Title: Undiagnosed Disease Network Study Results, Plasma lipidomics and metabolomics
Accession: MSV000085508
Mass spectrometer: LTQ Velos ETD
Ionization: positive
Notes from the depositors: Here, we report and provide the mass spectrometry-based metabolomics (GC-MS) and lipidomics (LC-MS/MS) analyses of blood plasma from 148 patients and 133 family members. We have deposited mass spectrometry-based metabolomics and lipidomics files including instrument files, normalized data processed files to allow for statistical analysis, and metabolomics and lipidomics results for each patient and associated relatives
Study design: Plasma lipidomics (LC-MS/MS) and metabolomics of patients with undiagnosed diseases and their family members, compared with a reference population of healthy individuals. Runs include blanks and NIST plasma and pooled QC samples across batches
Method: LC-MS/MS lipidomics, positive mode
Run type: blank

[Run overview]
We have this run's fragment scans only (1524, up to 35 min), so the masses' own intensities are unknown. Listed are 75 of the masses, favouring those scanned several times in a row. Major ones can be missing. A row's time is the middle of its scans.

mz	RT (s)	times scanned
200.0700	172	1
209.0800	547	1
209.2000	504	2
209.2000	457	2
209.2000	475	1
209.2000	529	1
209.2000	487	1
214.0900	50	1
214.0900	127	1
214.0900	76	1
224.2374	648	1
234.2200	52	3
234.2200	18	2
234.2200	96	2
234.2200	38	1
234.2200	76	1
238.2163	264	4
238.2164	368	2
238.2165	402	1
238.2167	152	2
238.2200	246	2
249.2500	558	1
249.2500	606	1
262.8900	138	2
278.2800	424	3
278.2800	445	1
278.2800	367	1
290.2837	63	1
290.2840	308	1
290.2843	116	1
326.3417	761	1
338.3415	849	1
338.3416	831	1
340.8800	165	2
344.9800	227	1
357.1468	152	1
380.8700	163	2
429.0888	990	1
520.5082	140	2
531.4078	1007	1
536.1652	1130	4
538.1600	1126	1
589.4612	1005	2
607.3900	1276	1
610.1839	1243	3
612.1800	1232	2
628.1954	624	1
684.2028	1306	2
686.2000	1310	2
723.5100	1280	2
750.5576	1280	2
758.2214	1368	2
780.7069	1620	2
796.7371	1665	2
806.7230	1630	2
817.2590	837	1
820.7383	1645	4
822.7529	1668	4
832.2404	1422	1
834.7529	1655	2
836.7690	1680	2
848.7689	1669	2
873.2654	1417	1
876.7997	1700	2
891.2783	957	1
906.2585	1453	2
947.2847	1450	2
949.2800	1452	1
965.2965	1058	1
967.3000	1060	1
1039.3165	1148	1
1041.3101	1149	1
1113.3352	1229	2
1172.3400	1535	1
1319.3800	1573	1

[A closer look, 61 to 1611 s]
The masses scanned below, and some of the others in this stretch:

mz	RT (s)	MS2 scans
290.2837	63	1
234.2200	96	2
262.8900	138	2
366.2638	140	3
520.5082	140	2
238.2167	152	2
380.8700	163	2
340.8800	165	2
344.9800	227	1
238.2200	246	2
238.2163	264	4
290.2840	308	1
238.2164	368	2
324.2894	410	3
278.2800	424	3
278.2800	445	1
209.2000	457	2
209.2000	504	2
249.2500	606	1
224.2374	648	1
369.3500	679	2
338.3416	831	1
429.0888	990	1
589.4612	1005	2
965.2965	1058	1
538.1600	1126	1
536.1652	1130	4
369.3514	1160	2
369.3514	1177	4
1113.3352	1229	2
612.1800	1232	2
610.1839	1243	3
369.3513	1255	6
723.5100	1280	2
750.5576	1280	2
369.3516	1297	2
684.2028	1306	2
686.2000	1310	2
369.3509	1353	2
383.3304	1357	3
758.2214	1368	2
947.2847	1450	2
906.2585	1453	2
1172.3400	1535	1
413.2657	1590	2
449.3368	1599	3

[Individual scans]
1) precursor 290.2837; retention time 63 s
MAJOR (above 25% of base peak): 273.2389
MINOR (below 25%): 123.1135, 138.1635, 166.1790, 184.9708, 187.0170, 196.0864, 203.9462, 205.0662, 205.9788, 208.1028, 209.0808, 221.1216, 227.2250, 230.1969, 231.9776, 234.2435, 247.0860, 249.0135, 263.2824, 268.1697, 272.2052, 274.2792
Best ion formula, uncertain: C20H36N+. Much of the strong signal is not assigned to this ion.

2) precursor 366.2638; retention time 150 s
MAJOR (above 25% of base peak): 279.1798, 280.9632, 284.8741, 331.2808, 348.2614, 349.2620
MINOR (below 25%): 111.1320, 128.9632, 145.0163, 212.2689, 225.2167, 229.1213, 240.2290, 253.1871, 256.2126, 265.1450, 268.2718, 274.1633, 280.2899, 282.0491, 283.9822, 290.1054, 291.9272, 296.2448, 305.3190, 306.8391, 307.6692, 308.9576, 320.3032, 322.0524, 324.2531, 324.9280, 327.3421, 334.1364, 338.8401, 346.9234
Best ion formula, uncertain: C21H36NO4+. Much of the strong signal is not assigned to this ion.

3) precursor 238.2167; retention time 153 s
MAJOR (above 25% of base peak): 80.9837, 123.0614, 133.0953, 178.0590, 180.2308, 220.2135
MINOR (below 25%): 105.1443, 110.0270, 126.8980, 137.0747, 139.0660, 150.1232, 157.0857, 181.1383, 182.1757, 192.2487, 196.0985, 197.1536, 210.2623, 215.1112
The ion is C15H28NO+. This scan alone may not settle the call. Much of the strong signal is not assigned to this ion.

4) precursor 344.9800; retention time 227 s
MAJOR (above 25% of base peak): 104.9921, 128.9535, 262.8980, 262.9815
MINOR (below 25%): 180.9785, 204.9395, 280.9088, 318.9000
Likely inorganic or metal-containing ion. Confidence 0.80.

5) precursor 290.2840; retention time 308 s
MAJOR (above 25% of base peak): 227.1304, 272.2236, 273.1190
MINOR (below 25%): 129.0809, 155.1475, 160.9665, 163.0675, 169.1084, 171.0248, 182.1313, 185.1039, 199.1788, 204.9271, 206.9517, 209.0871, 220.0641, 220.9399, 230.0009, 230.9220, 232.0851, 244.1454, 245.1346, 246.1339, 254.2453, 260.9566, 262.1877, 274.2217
Best ion formula, uncertain: C20H36N+. Much of the strong signal is not assigned to this ion.

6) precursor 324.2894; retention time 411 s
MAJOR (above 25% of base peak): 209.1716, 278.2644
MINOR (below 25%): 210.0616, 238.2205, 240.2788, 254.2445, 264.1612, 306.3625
The ion is C20H38NO2+. Much of the strong signal is not assigned to this ion.

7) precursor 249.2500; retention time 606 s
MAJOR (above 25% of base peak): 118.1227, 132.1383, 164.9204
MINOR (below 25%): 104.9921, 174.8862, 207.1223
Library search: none. No confident formula.

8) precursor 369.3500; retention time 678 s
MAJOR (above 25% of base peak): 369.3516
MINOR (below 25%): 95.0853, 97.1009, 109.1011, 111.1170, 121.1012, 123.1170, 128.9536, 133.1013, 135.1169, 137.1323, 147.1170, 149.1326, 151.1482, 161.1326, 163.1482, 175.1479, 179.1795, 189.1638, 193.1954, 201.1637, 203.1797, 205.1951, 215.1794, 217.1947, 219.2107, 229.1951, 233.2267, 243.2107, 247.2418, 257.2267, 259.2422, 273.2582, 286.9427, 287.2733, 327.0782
Tentatively Cholesterol, CC(C)CCCC(C)C1CCC2C3CC=C4CC(O)CCC4(C)C3CCC12C (C27H46O, [M+H-H2O]+). Confidence 0.60.
Possible structures for C27H46O [M+H-H2O]+ (probability): Cholesterol, CC(C)CCCC(C)C1CCC2C3CC=C4CC(O)CCC4(C)C3CCC12C, p=0.60 | not listed, p=0.40
Peaks: 95.0853 = C7H11+ | 97.1009 = C7H13+ | 109.1011 = C8H13+ | 111.1170 = C8H15+ | 121.1012 = C9H13+ | 123.1170 = C9H15+ | 133.1013 = C10H13+ | 135.1169 = C10H15+ | 137.1323 = C10H17+ | 147.1170 = C11H15+ | 149.1326 = C11H17+ | 151.1482 = C11H19+ | 161.1326 = C12H17+ | 163.1482 = C12H19+ | 175.1479 = C13H19+ | 179.1795 = C13H23+ | 189.1638 = C14H21+ | 193.1954 = C14H25+ | 201.1637 = C15H21+ | 203.1797 = C15H23+ | 205.1951 = C15H25+ | 215.1794 = C16H23+ | 217.1947 = C16H25+ | 219.2107 = C16H27+ | 229.1951 = C17H25+ | 233.2267 = C17H29+ | 243.2107 = C18H27+ | 247.2418 = C18H31+ | 257.2267 = C19H29+ | 259.2422 = C19H31+ | 273.2582 = C20H33+ (loss of C7H12) | 287.2733 = C21H35+ (loss of C6H10) | 369.3516 = C27H45+ precursor

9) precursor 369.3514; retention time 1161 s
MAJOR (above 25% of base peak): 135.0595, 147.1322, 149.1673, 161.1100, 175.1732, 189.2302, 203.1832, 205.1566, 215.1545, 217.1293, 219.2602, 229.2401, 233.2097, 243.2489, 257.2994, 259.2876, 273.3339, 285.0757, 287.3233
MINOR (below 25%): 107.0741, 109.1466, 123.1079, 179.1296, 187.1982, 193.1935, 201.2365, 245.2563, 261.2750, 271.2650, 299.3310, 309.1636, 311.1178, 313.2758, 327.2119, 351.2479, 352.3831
The ion is C27H45+. This scan alone may not settle the call. Much of the strong signal is not assigned to this ion.

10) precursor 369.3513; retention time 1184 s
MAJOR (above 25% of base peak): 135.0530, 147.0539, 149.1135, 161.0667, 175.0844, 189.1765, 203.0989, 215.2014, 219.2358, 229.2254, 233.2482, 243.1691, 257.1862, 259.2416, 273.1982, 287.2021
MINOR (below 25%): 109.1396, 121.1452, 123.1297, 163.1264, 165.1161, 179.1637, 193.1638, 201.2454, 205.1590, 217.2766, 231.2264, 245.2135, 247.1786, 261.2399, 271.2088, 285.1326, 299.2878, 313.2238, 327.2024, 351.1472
The ion is C27H45+. This scan alone may not settle the call. Much of the strong signal is not assigned to this ion.

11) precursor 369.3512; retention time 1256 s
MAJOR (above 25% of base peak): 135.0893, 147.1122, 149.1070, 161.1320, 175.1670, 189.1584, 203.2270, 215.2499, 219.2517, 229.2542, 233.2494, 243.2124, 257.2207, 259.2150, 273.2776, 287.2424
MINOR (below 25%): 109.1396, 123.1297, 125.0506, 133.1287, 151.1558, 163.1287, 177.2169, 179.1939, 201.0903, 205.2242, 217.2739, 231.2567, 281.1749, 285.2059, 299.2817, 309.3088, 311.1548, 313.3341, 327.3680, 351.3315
The ion is C27H45+. This scan alone may not settle the call. Much of the strong signal is not assigned to this ion.

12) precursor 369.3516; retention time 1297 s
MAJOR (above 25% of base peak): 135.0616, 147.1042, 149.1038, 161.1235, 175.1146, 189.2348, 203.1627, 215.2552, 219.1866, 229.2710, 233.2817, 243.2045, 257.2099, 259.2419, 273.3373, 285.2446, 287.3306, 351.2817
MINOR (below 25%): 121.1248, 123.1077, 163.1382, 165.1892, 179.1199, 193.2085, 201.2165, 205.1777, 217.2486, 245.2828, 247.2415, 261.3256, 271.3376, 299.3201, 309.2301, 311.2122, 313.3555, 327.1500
The ion is C27H45+. This scan alone may not settle the call. Much of the strong signal is not assigned to this ion.

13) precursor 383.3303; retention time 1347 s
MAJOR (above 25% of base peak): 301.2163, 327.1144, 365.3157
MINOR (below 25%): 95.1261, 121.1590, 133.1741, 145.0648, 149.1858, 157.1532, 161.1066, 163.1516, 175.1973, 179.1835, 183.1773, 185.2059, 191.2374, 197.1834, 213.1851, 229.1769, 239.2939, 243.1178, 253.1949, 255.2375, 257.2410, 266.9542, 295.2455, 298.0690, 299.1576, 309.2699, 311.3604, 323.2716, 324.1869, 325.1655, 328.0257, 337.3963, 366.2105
Best ion formula, uncertain: C27H43O+.

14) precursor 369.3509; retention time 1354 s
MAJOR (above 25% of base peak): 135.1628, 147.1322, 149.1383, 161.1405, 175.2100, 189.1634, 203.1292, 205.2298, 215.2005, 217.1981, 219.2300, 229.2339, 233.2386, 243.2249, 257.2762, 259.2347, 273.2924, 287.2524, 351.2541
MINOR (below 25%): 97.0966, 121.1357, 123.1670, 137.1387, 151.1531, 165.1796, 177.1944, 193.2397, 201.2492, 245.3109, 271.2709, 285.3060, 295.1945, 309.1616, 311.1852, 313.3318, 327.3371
The ion is C27H45+. This scan alone may not settle the call. Much of the strong signal is not assigned to this ion.

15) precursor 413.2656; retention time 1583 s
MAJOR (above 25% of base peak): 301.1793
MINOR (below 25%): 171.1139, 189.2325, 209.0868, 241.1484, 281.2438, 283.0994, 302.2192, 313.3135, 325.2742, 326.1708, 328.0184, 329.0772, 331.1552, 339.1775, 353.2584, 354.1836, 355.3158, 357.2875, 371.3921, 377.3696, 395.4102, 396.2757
Best ion formula, uncertain: C24H38NaO4+. Confidence 0.86. Likely class: Phenol esters.
Peaks: 301.1793 = C19H25O3+ | 325.2742 = C20H37O3+ (loss of C4HNaO)

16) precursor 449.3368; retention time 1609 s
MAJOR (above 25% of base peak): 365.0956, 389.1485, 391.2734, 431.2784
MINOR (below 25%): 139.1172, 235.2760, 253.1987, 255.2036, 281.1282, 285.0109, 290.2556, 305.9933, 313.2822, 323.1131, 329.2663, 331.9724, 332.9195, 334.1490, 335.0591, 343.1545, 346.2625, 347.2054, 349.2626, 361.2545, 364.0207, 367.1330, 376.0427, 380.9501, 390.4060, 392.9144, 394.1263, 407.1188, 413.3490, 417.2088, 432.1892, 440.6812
Best ion formula, uncertain: C26H45N2O4+. This scan alone may not settle the call. Much of the strong signal is not assigned to this ion.

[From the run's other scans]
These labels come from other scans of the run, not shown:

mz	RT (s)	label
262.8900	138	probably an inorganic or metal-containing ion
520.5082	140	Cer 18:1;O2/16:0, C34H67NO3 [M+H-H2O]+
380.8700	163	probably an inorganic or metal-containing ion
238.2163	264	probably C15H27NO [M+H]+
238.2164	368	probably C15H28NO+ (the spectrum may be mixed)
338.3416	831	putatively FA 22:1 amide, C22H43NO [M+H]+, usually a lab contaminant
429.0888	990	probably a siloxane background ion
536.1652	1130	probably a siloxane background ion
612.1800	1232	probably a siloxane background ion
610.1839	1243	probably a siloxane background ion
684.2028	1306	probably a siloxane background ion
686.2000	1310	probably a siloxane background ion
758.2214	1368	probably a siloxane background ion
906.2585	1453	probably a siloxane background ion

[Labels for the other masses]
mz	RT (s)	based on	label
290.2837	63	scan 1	tentatively C20H36N+ (the spectrum may be mixed)
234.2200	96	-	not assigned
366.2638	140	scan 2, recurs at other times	tentatively C21H36NO4+ (the spectrum may be mixed) (perhaps background, or a peak's tail)
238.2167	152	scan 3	probably C15H28NO+ (the spectrum may be mixed)
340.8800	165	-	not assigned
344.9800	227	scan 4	probably an inorganic or metal-containing ion
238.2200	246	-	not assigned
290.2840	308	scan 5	tentatively C20H36N+ (the spectrum may be mixed)
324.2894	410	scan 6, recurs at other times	probably C20H38NO2+ (the spectrum may be mixed) (perhaps background, or a peak's tail)
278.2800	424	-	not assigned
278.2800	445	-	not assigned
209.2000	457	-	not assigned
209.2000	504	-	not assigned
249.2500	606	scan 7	not assigned
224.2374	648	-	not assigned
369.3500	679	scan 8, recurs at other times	tentatively Cholesterol, C27H46O [M+H-H2O]+ (perhaps background, or a peak's tail)
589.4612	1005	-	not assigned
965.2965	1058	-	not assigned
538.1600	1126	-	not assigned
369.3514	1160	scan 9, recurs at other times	probably C27H45+ (the spectrum may be mixed) (perhaps background, or a peak's tail)
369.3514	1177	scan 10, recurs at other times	probably C27H45+ (the spectrum may be mixed) (perhaps background, or a peak's tail)
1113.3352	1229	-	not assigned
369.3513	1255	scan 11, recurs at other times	probably C27H45+ (the spectrum may be mixed) (perhaps background, or a peak's tail)
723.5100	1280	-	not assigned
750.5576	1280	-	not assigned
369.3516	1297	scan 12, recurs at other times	probably C27H45+ (the spectrum may be mixed) (perhaps background, or a peak's tail)
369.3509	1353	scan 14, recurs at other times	probably C27H45+ (the spectrum may be mixed) (perhaps background, or a peak's tail)
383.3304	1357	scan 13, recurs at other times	tentatively C27H43O+ (perhaps background, or a peak's tail)
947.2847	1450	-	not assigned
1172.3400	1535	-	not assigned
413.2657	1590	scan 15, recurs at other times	tentatively C24H38NaO4+ (perhaps background, or a peak's tail)
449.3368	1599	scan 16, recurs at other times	tentatively C26H45N2O4+ (the spectrum may be mixed) (perhaps background, or a peak's tail)